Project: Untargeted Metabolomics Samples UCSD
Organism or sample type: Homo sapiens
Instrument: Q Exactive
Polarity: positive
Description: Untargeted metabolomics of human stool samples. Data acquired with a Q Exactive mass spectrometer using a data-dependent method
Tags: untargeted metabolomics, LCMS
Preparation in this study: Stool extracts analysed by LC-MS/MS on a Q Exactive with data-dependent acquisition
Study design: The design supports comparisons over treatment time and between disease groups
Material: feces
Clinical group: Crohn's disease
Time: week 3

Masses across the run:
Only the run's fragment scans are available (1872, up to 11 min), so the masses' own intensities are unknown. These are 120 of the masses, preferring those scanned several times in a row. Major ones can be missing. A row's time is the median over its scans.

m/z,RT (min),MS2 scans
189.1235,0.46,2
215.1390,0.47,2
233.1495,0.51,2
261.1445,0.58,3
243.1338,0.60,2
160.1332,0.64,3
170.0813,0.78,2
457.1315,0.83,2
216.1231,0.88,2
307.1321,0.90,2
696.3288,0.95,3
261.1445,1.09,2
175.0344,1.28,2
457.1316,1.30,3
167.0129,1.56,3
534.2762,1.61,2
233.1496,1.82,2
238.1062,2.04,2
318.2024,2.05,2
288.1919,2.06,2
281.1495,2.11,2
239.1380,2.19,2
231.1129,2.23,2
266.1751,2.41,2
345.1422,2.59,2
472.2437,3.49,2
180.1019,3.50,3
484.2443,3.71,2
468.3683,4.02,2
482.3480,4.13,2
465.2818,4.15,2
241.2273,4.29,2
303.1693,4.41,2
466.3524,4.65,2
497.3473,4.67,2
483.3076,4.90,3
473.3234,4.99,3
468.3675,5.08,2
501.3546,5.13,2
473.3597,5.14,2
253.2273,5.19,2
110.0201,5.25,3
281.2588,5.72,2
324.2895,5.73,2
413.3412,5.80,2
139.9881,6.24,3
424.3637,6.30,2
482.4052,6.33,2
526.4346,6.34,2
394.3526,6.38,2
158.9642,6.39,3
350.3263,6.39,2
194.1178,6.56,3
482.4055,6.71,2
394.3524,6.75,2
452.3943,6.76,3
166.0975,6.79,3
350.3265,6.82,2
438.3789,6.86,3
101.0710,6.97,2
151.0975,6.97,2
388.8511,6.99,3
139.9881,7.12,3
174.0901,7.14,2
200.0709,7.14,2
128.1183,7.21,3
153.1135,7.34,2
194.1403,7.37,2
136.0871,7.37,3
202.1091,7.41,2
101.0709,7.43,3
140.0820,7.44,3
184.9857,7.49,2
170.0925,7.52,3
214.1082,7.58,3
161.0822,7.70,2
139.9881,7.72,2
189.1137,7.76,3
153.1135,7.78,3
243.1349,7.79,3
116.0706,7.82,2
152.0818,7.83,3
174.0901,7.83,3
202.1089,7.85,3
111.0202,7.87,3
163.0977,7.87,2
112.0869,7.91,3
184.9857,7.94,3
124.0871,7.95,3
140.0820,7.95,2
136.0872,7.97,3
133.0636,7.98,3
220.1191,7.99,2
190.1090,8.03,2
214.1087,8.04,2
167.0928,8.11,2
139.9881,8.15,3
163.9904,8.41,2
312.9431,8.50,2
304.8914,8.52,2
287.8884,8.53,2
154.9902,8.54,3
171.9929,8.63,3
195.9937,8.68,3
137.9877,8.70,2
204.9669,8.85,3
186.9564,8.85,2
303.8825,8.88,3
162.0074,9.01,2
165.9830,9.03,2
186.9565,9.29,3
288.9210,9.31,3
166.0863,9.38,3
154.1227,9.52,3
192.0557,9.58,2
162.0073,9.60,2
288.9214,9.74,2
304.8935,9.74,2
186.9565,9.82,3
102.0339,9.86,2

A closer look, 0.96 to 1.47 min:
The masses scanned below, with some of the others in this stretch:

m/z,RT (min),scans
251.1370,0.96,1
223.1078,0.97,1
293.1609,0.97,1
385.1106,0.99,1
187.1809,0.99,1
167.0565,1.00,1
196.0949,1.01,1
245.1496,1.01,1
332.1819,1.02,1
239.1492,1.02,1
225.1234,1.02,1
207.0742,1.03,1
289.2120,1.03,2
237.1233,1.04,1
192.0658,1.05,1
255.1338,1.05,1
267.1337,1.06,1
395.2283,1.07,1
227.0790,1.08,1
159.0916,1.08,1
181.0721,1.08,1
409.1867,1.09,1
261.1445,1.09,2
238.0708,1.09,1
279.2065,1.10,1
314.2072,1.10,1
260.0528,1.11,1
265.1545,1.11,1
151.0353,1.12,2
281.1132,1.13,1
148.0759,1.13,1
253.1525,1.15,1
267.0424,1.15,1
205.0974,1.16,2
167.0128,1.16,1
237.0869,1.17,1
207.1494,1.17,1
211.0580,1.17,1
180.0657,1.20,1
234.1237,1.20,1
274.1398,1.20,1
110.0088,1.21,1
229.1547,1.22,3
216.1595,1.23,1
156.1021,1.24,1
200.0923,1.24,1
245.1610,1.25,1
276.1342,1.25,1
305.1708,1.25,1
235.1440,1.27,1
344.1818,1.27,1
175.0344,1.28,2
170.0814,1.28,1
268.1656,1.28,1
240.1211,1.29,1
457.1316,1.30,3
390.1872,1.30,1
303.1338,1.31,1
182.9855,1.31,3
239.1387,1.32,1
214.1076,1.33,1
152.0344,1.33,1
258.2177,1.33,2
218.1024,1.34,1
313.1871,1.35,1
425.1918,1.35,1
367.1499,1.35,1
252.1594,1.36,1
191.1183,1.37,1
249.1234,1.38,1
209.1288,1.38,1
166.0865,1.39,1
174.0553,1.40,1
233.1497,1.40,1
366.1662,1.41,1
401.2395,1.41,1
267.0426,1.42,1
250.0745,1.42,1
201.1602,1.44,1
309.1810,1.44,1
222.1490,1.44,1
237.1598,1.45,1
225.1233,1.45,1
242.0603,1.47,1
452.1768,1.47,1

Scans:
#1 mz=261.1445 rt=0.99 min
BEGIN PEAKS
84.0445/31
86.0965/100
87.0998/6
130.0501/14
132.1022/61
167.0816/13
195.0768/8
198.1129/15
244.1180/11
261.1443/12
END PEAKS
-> Neutral formula C11H20N2O5 ([M+H]+); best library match gamma-Glutamylleucine, SMILES O=C(O)C(N)CCC(=O)NC(CC(C)C)C(=O)O. No standard was run, so an isomer is possible.
Assigned peaks: 84.0445 C4H6NO+ | 86.0965 C5H12N+ | 130.0501 C5H8NO3+ | 132.1022 C6H14NO2+ | 198.1129 C10H16NO3+ (CH5NO2 lost) | 244.1180 C11H18NO5+ (NH3 lost) | 261.1443 precursor

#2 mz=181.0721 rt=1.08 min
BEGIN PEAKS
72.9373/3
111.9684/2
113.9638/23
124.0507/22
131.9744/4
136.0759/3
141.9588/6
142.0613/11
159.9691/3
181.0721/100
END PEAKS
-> Ion formula C7H9N4O2+; adduct and structure open.

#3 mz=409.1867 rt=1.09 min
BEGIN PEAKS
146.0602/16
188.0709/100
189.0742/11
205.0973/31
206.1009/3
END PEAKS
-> Ion formula C22H25N4O4+; adduct and structure open.
Assigned peaks: 146.0602 C9H8NO+ | 188.0709 C11H10NO2+ | 205.0973 C11H13N2O2+

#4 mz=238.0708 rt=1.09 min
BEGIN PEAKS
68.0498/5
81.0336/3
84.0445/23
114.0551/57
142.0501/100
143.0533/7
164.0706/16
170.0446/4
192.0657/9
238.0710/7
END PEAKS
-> [M+H]+ of C11H11NO5; best candidate, uncertain: O=C(CN1C(=O)CCC1C(=O)O)c1ccco1.
Possible structures for C11H11NO5 [M+H]+ (probability): 0.70 O=C(CN1C(=O)CCC1C(=O)O)c1ccco1 | 0.30 not listed
Assigned peaks: 68.0498 C4H6N+ | 84.0445 C4H6NO+ | 114.0551 C5H8NO2+ | 142.0501 C6H8NO3+ (C5H4O2 lost) | 164.0706 C9H10NO2+ (C2H2O3 lost) | 170.0446 C7H8NO4+ (C4H4O lost) | 192.0657 C10H10NO3+ (CH2O2 lost) | 238.0710 precursor

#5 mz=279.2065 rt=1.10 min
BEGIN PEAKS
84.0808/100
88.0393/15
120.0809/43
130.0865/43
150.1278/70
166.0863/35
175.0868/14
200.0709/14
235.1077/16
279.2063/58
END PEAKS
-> Ion formula C16H27N2O2+; adduct and structure open. Likely class: Carboxylic acids and derivatives. A better scan would help confirm this.
Assigned peaks: 84.0808 C5H10N+ | 88.0393 C3H6NO2+ | 120.0809 C8H10N+ | 130.0865 C6H12NO2+ | 150.1278 C10H16N+ | 166.0863 C9H12NO2+ | 279.2063 precursor

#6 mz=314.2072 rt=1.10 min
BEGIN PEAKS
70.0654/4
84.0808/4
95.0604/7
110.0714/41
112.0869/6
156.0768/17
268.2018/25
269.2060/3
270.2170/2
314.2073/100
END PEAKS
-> Level 3: related to the [M+H]+ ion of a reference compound, CCCCCCCCC(=O)NC(Cc1c[nH]cn1)C(=O)O, with +H2O (+18.0106 Da). That gives C15H28N3O4+. Probably water added: a hydrated form, or a less dehydrated ion of the same compound; the site is not known. The scaffold is a hypothesis.
Assigned peaks: 70.0654 C4H8N+ | 84.0808 C5H10N+ | 95.0604 C5H7N2+ | 110.0714 C5H8N3+ | 112.0869 C5H10N3+ | 156.0768 C6H10N3O2+ | 268.2018 C14H26N3O2+ (CH2O2 lost) | 270.2170 C14H28N3O2+ (CO2 lost) | 314.2073 precursor

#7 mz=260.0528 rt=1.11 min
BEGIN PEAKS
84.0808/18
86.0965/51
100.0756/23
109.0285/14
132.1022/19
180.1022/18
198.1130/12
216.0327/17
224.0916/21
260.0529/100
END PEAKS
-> Elutes with scan 4, and together they fit one molecule, C11H11NO5, as [M+H]+ there and [M+Na]+ here. That would make the ion C11H11NNaO5+.

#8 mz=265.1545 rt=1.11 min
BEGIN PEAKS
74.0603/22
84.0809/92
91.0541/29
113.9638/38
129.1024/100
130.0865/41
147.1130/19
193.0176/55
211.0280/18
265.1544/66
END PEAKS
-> Likely formula C14H20N2O3 ([M+H]+, ion C14H21N2O3+).
Possible structures for C14H20N2O3 [M+H]+ (probability): 0.12 6-amino-2-[(2-phenylacetyl)amino]hexanoic acid, NCCCCC(NC(=O)Cc1ccccc1)C(=O)O (in silico) | 0.88 not listed
Assigned peaks: 74.0603 C3H8NO+ | 84.0809 C5H10N+ | 91.0541 C7H7+ | 129.1024 C6H13N2O+ | 130.0865 C6H12NO2+ | 147.1130 C6H15N2O2+ | 265.1544 precursor

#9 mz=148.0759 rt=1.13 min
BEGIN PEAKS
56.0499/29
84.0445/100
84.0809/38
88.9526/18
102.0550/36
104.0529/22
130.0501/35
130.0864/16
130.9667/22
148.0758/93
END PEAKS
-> Likely formula C9H9NO ([M+H]+, ion C9H10NO+).

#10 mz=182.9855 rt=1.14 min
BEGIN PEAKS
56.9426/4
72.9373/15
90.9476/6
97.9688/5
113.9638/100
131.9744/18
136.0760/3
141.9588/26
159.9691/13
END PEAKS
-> Likely inorganic or metal-containing ion.

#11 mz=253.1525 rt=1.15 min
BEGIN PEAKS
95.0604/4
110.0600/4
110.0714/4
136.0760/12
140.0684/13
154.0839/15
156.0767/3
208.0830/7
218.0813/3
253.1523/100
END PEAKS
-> Likely formula C11H22N2O3 ([M+Na]+, ion C11H22N2NaO3+). A better scan would help confirm this.
Possible structures for C11H22N2O3 [M+Na]+ (probability): 0.06 Leucylvaline, CC(C)CC(N)C(=O)NC(C(=O)O)C(C)C | 0.06 Valylleucine, CC(C)CC(NC(=O)C(N)C(C)C)C(=O)O | 0.05 ValylIsoleucine, CCC(C)C(NC(=O)C(N)C(C)C)C(=O)O | 0.83 not listed
Assigned peaks: 95.0604 C5H7N2+ | 110.0600 C6H8NO+ | 136.0760 C8H10NO+ | 140.0684 C5H11NNaO2+ | 154.0839 C6H13NNaO2+ (C5H9NO lost) | 253.1523 precursor

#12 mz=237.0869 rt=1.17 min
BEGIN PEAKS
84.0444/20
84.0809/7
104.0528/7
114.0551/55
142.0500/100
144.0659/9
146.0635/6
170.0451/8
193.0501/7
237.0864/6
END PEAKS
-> Likely formula C11H12N2O4 ([M+H]+, ion C11H13N2O4+).
Possible structures for C11H12N2O4 [M+H]+ (probability): 0.16 O=C(CN1C(=O)CCC1C(=O)O)c1ccc[nH]1 (in silico) | 0.84 not listed
Assigned peaks: 84.0444 C4H6NO+ | 84.0809 C5H10N+ | 114.0551 C5H8NO2+ | 142.0500 C6H8NO3+ (C5H5NO lost) | 144.0659 C6H10NO3+ (C5H3NO lost) | 170.0451 C7H8NO4+ (C4H5N lost) | 193.0501 C10H9O4+ (CH4N2 lost) | 237.0864 precursor

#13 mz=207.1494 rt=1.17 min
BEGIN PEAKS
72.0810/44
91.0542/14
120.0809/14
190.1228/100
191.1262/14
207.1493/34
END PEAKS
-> Ion formula C12H19N2O+; adduct and structure open.
Assigned peaks: 72.0810 C4H10N+ | 91.0542 C7H7+ | 120.0809 C8H10N+ (C4H9NO lost) | 190.1228 C12H16NO+ (NH3 lost) | 207.1493 precursor

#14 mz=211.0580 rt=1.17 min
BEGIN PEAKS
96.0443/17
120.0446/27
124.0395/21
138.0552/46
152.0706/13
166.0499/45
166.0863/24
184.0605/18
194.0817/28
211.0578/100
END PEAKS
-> Small ions: 138.0552 C7H8NO2+.

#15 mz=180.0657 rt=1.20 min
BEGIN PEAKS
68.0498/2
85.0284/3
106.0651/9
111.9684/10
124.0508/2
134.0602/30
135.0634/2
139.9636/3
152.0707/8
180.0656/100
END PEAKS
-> Best ion formula, uncertain: C9H10NO3+. This ion alone may not settle the call.
Assigned peaks: 68.0498 C4H6N+ | 85.0284 C4H5O2+ (C5H5NO lost) | 106.0651 C7H8N+ (C2H2O3 lost) | 134.0602 C8H8NO+ (CH2O2 lost) | 152.0707 C8H10NO2+ (CO lost) | 180.0656 precursor

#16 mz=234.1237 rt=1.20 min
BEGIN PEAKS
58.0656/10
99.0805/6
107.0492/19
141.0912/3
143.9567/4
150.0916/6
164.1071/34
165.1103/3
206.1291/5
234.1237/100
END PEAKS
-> Likely formula C12H15N3O2 ([M+H]+, ion C12H16N3O2+).
Possible structures for C12H15N3O2 [M+H]+ (probability): 0.05 CC1(C)C(=O)NC(=N)N1Cc1cccc(O)c1 | 0.05 CN1C(N)=NC(=O)C1(C)Cc1ccc(O)cc1 (in silico) | 0.03 CC1(CCc2ccc(O)cc2)NC(=O)NC1=N | 0.87 not listed
Assigned peaks: 58.0656 C3H8N+ | 99.0805 C6H11O+ | 107.0492 C7H7O+ | 141.0912 C8H13O2+ (C4H3N3 lost) | 150.0916 C9H12NO+ (C3H4N2O lost) | 164.1071 C10H14NO+ (C2H2N2O lost) | 206.1291 C11H16N3O+ (CO lost) | 234.1237 precursor

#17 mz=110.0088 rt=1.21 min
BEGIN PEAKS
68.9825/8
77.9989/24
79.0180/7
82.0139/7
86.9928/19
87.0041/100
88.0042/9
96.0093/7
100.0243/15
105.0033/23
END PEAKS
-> Reads as magnesium adduct ion (MgC3H4NO2+).

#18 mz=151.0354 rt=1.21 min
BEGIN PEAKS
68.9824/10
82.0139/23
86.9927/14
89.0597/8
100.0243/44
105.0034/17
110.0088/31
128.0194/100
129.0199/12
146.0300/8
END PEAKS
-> Reads as magnesium adduct ion (MgC5H7N2O2+).

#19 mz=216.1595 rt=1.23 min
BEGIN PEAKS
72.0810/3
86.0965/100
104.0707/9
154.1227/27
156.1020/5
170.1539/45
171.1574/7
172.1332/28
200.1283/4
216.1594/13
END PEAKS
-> Likely formula C11H21NO3 ([M+H]+, ion C11H22NO3+).
Assigned peaks: 86.0965 C5H12N+ | 104.0707 C4H10NO2+ | 154.1227 C9H16NO+ (C2H6O2 lost) | 156.1020 C8H14NO2+ (C3H8O lost) | 170.1539 C10H20NO+ (CH2O2 lost) | 172.1332 C9H18NO2+ (C2H4O lost) | 200.1283 C10H18NO3+ (CH4 lost) | 216.1594 precursor

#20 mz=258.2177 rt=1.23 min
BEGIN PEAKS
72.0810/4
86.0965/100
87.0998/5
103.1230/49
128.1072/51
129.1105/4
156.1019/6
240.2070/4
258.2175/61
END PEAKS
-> Likely formula C13H27N3O2 ([M+H]+, ion C13H28N3O2+).
Possible structures for C13H27N3O2 [M+H]+ (probability): 0.10 CC(=O)NC(CC(C)C)C(=O)NCCCCCN (in silico) | 0.08 CCC(C)C(NC(C)=O)C(=O)NCCCCCN (in silico) | 0.82 not listed
Assigned peaks: 72.0810 C4H10N+ | 86.0965 C5H12N+ | 103.1230 C5H15N2+ | 128.1072 C7H14NO+ | 156.1019 C8H14NO2+ | 258.2175 precursor

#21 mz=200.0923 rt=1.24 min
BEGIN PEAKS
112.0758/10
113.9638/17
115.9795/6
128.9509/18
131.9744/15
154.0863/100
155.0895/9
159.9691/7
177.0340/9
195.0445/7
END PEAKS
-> Best ion formula, uncertain: C9H14NO4+.
Assigned peaks: 112.0758 C6H10NO+ (C3H4O3 lost) | 154.0863 C8H12NO2+ (CH2O2 lost)

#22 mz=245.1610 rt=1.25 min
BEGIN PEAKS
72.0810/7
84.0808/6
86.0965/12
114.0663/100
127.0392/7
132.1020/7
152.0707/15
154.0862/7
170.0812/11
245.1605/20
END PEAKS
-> Likely formula C10H20N4O3 ([M+H]+, ion C10H21N4O3+). Likely class: Carboxylic acids and derivatives.
Possible structures for C10H20N4O3 [M+H]+ (probability): 0.10 CCC(C)C(NC(=O)CN(C)C(=N)N)C(=O)O | 0.10 CC(C)CC(NC(=O)CN(C)C(=N)N)C(=O)O | 0.80 not listed
Assigned peaks: 72.0810 C4H10N+ | 84.0808 C5H10N+ | 86.0965 C5H12N+ | 114.0663 C4H8N3O+ | 127.0392 C6H7O3+ | 132.1020 C6H14NO2+ | 152.0707 C8H10NO2+ | 154.0862 C8H12NO2+ (C2H9N3O lost) | 170.0812 C8H12NO3+ (C2H9N3 lost) | 245.1605 precursor

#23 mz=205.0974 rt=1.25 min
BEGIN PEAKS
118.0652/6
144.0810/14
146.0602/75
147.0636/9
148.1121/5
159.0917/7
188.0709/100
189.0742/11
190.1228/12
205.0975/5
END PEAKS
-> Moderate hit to Tryptophan, [nH]1cc(CC(N)C(=O)O)c2ccccc12; C11H12N2O2 as [M+H]+. The formula is firmer than the structure. Could also be O=C(O)CNCc1c[nH]c2ccccc12.
Assigned peaks: 118.0652 C8H8N+ (C3H5NO2 lost) | 144.0810 C10H10N+ (CH3NO2 lost) | 146.0602 C9H8NO+ (C2H5NO lost) | 159.0917 C10H11N2+ (CH2O2 lost) | 188.0709 C11H10NO2+ (NH3 lost) | 205.0975 precursor

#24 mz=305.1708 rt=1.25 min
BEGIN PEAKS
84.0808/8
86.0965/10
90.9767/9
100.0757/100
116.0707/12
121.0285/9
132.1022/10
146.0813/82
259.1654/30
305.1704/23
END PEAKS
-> Likely formula C13H24N2O6 ([M+H]+, ion C13H25N2O6+).
Possible structures for C13H24N2O6 [M+H]+ (probability): 0.05 CCC(C)C(NC(=O)C(NC(C)C(=O)O)C(C)O)C(=O)O (in silico) | 0.05 CCC(C)C(NC(=O)C(C)NC(C(=O)O)C(C)O)C(=O)O (in silico) | 0.90 not listed
Assigned peaks: 84.0808 C5H10N+ | 86.0965 C5H12N+ | 100.0757 C5H10NO+ | 116.0707 C5H10NO2+ | 121.0285 C7H5O2+ | 132.1022 C6H14NO2+ | 146.0813 C6H12NO3+ | 259.1654 C12H23N2O4+ (CH2O2 lost) | 305.1704 precursor

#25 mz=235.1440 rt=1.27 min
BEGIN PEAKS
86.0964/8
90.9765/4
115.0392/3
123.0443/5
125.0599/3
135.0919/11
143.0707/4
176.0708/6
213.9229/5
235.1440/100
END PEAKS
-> Best ion formula, uncertain: C13H19N2O2+.
Assigned peaks: 86.0964 C5H12N+ | 123.0443 C7H7O2+ | 125.0599 C7H9O2+ | 135.0919 C8H11N2+ | 176.0708 C10H10NO2+ (C3H9N lost) | 235.1440 precursor

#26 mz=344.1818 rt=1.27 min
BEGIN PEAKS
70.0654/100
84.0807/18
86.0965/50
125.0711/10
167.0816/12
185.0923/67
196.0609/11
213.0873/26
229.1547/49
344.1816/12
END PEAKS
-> Tentatively Asp-Pro-Ile, CCC(C)C(NC(=O)C1CCCN1C(=O)C(N)CC(=O)O)C(=O)O or a related isomer (C15H25N3O6, [M+H]+).
Possible structures for C15H25N3O6 [M+H]+ (probability): 0.24 Asp-Pro-Ile, CCC(C)C(NC(=O)C1CCCN1C(=O)C(N)CC(=O)O)C(=O)O | 0.16 Asp-Pro-Leu, CC(C)CC(NC(=O)C1CCCN1C(=O)C(N)CC(=O)O)C(=O)O | 0.60 not listed
Assigned peaks: 70.0654 C4H8N+ | 84.0807 C5H10N+ | 86.0965 C5H12N+ | 125.0711 C6H9N2O+ | 167.0816 C8H11N2O2+ | 185.0923 C8H13N2O3+ | 196.0609 C9H10NO4+ | 213.0873 C9H13N2O4+ | 229.1547 C11H21N2O3+ | 344.1816 precursor

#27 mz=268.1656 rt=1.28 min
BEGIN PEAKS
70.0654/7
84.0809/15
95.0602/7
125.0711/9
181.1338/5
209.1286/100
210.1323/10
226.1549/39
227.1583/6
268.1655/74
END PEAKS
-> Likely formula C13H21N3O3 ([M+H]+, ion C13H22N3O3+). Likely class: Carboxylic acids and derivatives.
Possible structures for C13H21N3O3 [M+H]+ (probability): 0.21 CC(=O)NCCCCC1NC(=O)C2CCCN2C1=O (in silico) | 0.79 not listed
Assigned peaks: 70.0654 C4H8N+ | 84.0809 C5H10N+ | 95.0602 C5H7N2+ | 125.0711 C6H9N2O+ | 181.1338 C10H17N2O+ (C3H5NO2 lost) | 209.1286 C11H17N2O2+ (C2H5NO lost) | 226.1549 C11H20N3O2+ (C2H2O lost) | 268.1655 precursor

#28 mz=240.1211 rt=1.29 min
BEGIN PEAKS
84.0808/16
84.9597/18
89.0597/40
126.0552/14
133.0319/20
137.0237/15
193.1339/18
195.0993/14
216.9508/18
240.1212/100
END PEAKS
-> Best ion formula, uncertain: C10H19NNaO4+. This ion alone may not settle the call.

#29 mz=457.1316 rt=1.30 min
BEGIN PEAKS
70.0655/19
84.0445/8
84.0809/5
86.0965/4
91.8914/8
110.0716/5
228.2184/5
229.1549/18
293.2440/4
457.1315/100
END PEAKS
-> Small ions: 110.0716 C5H8N3+, 86.0965 C5H12N+, 84.0809 C5H10N+, 84.0445 C4H6NO+, 70.0655 C4H8N+. Possible markers: 110.0716 (histidine immonium), 86.0965 (leucine or isoleucine immonium), 84.0809 (lysine or pipecolate immonium). Tentative formulas, best first: C16H21N6O10+, score 0.30.

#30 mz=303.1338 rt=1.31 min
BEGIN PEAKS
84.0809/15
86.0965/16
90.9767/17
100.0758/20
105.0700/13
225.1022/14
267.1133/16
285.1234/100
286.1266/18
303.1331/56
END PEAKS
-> Likely formula C16H18N2O4 ([M+H]+, ion C16H19N2O4+).
Assigned peaks: 84.0809 C5H10N+ | 86.0965 C5H12N+ | 100.0758 C5H10NO+ | 105.0700 C8H9+ | 225.1022 C14H13N2O+ (C2H6O3 lost) | 267.1133 C16H15N2O2+ (2 H2O lost) | 285.1234 C16H17N2O3+ (H2O lost) | 303.1331 precursor

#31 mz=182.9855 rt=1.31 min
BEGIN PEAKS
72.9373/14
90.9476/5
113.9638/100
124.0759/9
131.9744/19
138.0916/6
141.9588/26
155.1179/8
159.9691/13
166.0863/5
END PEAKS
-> Likely inorganic or metal-containing ion.

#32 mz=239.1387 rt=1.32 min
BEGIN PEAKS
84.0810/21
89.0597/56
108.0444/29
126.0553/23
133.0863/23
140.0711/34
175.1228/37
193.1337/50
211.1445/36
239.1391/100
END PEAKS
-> Best ion formula, uncertain: C12H19N2O3+.
Assigned peaks: 84.0810 C5H10N+ | 108.0444 C6H6NO+ | 126.0553 C6H8NO2+ | 140.0711 C7H10NO2+ (C5H9NO lost) | 175.1228 C11H15N2+ (CH2O2 + H2O lost) | 193.1337 C11H17N2O+ (CH2O2 lost) | 211.1445 C11H19N2O2+ (CO lost) | 239.1391 precursor

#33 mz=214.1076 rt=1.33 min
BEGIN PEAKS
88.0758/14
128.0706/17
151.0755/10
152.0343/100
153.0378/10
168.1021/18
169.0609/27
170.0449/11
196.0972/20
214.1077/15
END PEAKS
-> Ion formula C10H16NO4+; adduct and structure open.
Assigned peaks: 88.0758 C4H10NO+ | 128.0706 C6H10NO2+ (C4H6O2 lost) | 151.0755 C9H11O2+ (CH5NO2 lost) | 152.0343 C7H6NO3+ | 168.1021 C9H14NO2+ (CH2O2 lost) | 170.0449 C7H8NO4+ (C3H8 lost) | 196.0972 C10H14NO3+ (H2O lost) | 214.1077 precursor

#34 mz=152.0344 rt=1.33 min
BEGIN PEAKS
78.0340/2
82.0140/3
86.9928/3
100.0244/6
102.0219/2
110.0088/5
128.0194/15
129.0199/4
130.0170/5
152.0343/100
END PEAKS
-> Ion formula C7H6NO3+; adduct and structure open. Possibly formed in the source.

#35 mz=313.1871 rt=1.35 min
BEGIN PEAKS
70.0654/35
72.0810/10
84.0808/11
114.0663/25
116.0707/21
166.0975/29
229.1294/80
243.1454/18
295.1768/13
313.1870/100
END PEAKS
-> Likely formula C14H24N4O4 ([M+H]+, ion C14H25N4O4+).
Assigned peaks: 70.0654 C4H8N+ | 72.0810 C4H10N+ | 84.0808 C5H10N+ | 114.0663 C4H8N3O+ | 116.0707 C5H10NO2+ | 166.0975 C8H12N3O+ | 229.1294 C9H17N4O3+ (C5H8O lost) | 243.1454 C10H19N4O3+ (C4H6O lost) | 295.1768 C14H23N4O3+ (H2O lost) | 313.1870 precursor

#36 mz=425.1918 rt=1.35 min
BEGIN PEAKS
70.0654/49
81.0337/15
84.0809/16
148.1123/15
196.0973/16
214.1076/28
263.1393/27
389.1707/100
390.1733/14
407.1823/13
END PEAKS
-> Likely formula C20H28N2O8 ([M+H]+, ion C20H29N2O8+). Likely class: Carboxylic acids and derivatives.
Possible structures for C20H28N2O8 [M+H]+ (probability): 0.10 O=C(O)C(Cc1ccccc1)NC(=O)C1CCCN1CC(=O)C(O)C(O)C(O)CO (in silico) | 0.09 O=C(O)C(Cc1ccccc1)NC(=O)C1CCCN1CC1(O)OC(CO)C(O)C1O (in silico) | 0.81 not listed
Assigned peaks: 70.0654 C4H8N+ | 81.0337 C5H5O+ | 84.0809 C5H10N+ | 148.1123 C10H14N+ | 196.0973 C10H14NO3+ | 214.1076 C10H16NO4+ | 263.1393 C14H19N2O3+ | 389.1707 C20H25N2O6+ (2 H2O lost) | 407.1823 C20H27N2O7+ (H2O lost)

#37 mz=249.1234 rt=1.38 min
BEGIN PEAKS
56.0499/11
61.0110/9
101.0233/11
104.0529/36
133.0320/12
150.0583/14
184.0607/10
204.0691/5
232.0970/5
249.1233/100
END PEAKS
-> Ion formula C13H17N2O3+; adduct and structure open. A better scan would help confirm this.

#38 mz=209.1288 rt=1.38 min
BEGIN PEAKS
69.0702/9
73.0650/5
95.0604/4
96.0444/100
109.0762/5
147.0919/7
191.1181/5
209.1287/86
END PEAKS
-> Ion formula C11H17N2O2+; adduct and structure open.
Assigned peaks: 69.0702 C5H9+ | 73.0650 C4H9O+ | 95.0604 C5H7N2+ | 96.0444 C5H6NO+ | 109.0762 C6H9N2+ | 147.0919 C9H11N2+ (C2H6O2 lost) | 191.1181 C11H15N2O+ (H2O lost) | 209.1287 precursor

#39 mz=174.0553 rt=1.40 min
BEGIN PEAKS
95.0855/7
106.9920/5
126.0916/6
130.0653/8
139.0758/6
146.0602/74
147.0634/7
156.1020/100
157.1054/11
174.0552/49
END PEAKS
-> Likely formula C10H7NO2 ([M+H]+, ion C10H8NO2+).

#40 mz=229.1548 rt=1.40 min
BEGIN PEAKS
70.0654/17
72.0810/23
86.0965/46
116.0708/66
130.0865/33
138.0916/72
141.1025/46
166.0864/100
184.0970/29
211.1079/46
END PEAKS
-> Likely formula C11H20N2O3 ([M+H]+, ion C11H21N2O3+).
Assigned peaks: 70.0654 C4H8N+ | 72.0810 C4H10N+ | 86.0965 C5H12N+ | 116.0708 C5H10NO2+ | 130.0865 C6H12NO2+ (C5H9NO lost) | 138.0916 C8H12NO+ (C3H9NO2 lost) | 141.1025 C7H13N2O+ (C4H8O2 lost) | 166.0864 C9H12NO2+ | 184.0970 C9H14NO3+ (C2H7N lost)

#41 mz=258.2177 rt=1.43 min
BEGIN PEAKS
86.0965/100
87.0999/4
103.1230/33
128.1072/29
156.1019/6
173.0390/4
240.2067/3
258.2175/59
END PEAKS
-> Likely formula C13H27N3O2 ([M+H]+, ion C13H28N3O2+). Likely class: Carboxylic acids and derivatives.
Possible structures for C13H27N3O2 [M+H]+ (probability): 0.10 CC(=O)NC(CC(C)C)C(=O)NCCCCCN (in silico) | 0.08 CCC(C)C(NC(C)=O)C(=O)NCCCCCN (in silico) | 0.82 not listed
Assigned peaks: 86.0965 C5H12N+ | 103.1230 C5H15N2+ | 128.1072 C7H14NO+ | 156.1019 C8H14NO2+ | 258.2175 precursor

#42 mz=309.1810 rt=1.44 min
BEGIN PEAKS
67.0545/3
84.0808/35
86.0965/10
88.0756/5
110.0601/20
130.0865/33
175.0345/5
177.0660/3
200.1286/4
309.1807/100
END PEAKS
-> Best ion formula, uncertain: C16H25N2O4+.
Assigned peaks: 67.0545 C5H7+ | 84.0808 C5H10N+ | 86.0965 C5H12N+ | 88.0756 C4H10NO+ | 110.0601 C6H8NO+ | 130.0865 C6H12NO2+ | 177.0660 C9H9N2O2+ | 200.1286 C10H18NO3+ | 309.1807 precursor

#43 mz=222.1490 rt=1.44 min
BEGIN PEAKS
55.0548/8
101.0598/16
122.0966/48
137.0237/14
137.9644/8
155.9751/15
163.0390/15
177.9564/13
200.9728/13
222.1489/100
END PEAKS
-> Ion formula C13H20NO2+; adduct and structure open.

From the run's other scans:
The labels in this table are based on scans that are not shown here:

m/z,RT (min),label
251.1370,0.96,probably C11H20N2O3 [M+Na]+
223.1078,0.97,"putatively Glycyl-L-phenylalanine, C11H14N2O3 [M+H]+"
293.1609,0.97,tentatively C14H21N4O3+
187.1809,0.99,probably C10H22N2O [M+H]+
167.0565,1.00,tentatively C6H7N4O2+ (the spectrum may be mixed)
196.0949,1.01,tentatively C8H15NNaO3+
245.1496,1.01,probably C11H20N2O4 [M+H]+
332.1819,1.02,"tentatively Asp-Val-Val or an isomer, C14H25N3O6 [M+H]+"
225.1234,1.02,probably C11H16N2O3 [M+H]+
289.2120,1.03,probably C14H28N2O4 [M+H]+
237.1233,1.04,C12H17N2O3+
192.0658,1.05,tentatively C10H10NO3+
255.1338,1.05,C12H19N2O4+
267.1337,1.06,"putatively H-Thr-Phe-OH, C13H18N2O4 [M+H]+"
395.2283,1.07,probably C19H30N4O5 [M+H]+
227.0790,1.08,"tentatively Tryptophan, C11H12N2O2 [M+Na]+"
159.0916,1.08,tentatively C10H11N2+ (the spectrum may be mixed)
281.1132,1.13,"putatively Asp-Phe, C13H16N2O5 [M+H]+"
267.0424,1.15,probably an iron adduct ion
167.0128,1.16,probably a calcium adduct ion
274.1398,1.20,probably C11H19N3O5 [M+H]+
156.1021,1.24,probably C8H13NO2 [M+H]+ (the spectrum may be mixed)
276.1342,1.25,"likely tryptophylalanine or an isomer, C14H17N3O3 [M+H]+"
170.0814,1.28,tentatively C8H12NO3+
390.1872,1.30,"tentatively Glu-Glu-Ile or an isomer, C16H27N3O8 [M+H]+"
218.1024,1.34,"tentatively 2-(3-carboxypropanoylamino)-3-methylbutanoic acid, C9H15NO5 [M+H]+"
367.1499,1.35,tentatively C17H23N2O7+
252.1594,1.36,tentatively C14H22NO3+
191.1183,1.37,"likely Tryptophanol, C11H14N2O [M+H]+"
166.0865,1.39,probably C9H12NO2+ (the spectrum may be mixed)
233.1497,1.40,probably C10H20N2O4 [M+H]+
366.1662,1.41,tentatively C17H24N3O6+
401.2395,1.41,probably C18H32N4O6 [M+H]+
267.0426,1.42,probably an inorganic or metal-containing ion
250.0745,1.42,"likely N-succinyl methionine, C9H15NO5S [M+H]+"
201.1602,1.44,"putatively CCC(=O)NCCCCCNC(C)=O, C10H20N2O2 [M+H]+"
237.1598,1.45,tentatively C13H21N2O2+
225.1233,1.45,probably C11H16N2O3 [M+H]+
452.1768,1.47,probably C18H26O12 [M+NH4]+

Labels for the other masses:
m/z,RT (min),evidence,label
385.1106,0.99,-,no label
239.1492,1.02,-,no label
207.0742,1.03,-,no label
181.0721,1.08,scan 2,probably C7H9N4O2+
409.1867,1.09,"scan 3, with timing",probably [2M+H]+ of the molecule that gives 205.0974 (tentatively Tryptophan or an isomer)
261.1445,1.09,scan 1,"putatively gamma-Glutamylleucine or an isomer, C11H20N2O5 [M+H]+"
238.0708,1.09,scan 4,"tentatively O=C(CN1C(=O)CCC1C(=O)O)c1ccco1, C11H11NO5 [M+H]+"
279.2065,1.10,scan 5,probably C16H27N2O2+
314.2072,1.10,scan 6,C15H28N3O4+
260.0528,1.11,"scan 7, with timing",probably [M+Na]+ of the molecule that gives 238.0708 (tentatively O=C(CN1C(=O)CCC1C(=O)O)c1ccco1)
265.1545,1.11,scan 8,probably C14H20N2O3 [M+H]+
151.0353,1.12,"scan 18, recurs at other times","probably a magnesium adduct ion (perhaps background, or a peak's tail)"
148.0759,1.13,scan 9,probably C9H9NO [M+H]+
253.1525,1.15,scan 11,probably C11H22N2O3 [M+Na]+
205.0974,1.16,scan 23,"tentatively Tryptophan or an isomer, C11H12N2O2 [M+H]+"
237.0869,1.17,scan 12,probably C11H12N2O4 [M+H]+
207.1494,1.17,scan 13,C12H19N2O+
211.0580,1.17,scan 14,no label
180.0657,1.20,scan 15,tentatively C9H10NO3+
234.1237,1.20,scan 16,probably C12H15N3O2 [M+H]+
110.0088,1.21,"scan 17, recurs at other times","probably a magnesium adduct ion (perhaps background, or a peak's tail)"
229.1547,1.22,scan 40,probably C11H20N2O3 [M+H]+
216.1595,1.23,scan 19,probably C11H21NO3 [M+H]+
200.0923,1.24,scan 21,tentatively C9H14NO4+
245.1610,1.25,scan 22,probably C10H20N4O3 [M+H]+
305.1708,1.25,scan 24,probably C13H24N2O6 [M+H]+
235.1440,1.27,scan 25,tentatively C13H19N2O2+
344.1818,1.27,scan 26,"tentatively Asp-Pro-Ile or an isomer, C15H25N3O6 [M+H]+"
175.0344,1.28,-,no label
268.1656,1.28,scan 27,probably C13H21N3O3 [M+H]+
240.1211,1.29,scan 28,tentatively C10H19NNaO4+
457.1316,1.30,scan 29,no label
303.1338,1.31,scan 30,probably C16H18N2O4 [M+H]+
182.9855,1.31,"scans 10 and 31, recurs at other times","probably an inorganic or metal-containing ion (perhaps background, or a peak's tail)"
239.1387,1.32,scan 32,tentatively C12H19N2O3+
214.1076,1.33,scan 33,C10H16NO4+
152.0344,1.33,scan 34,probably C7H6NO3+
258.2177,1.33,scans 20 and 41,probably C13H27N3O2 [M+H]+
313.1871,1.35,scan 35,probably C14H24N4O4 [M+H]+
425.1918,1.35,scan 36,probably C20H28N2O8 [M+H]+
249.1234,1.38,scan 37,probably C13H17N2O3+
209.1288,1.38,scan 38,C11H17N2O2+
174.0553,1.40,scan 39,probably C10H7NO2 [M+H]+
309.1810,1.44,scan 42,tentatively C16H25N2O4+
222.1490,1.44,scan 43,probably C13H20NO2+
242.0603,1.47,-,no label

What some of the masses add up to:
- At 1.09 min, 2 masses probably come from one molecule, tentatively O=C(CN1C(=O)CCC1C(=O)O)c1ccco1 (C11H11NO5): 238.0708 [M+H]+ and 260.0528 [M+Na]+.
- At 1.16 min, 2 masses probably come from one molecule, tentatively Tryptophan or an isomer (C11H12N2O2): 205.0974 [M+H]+ and 409.1867 [2M+H]+.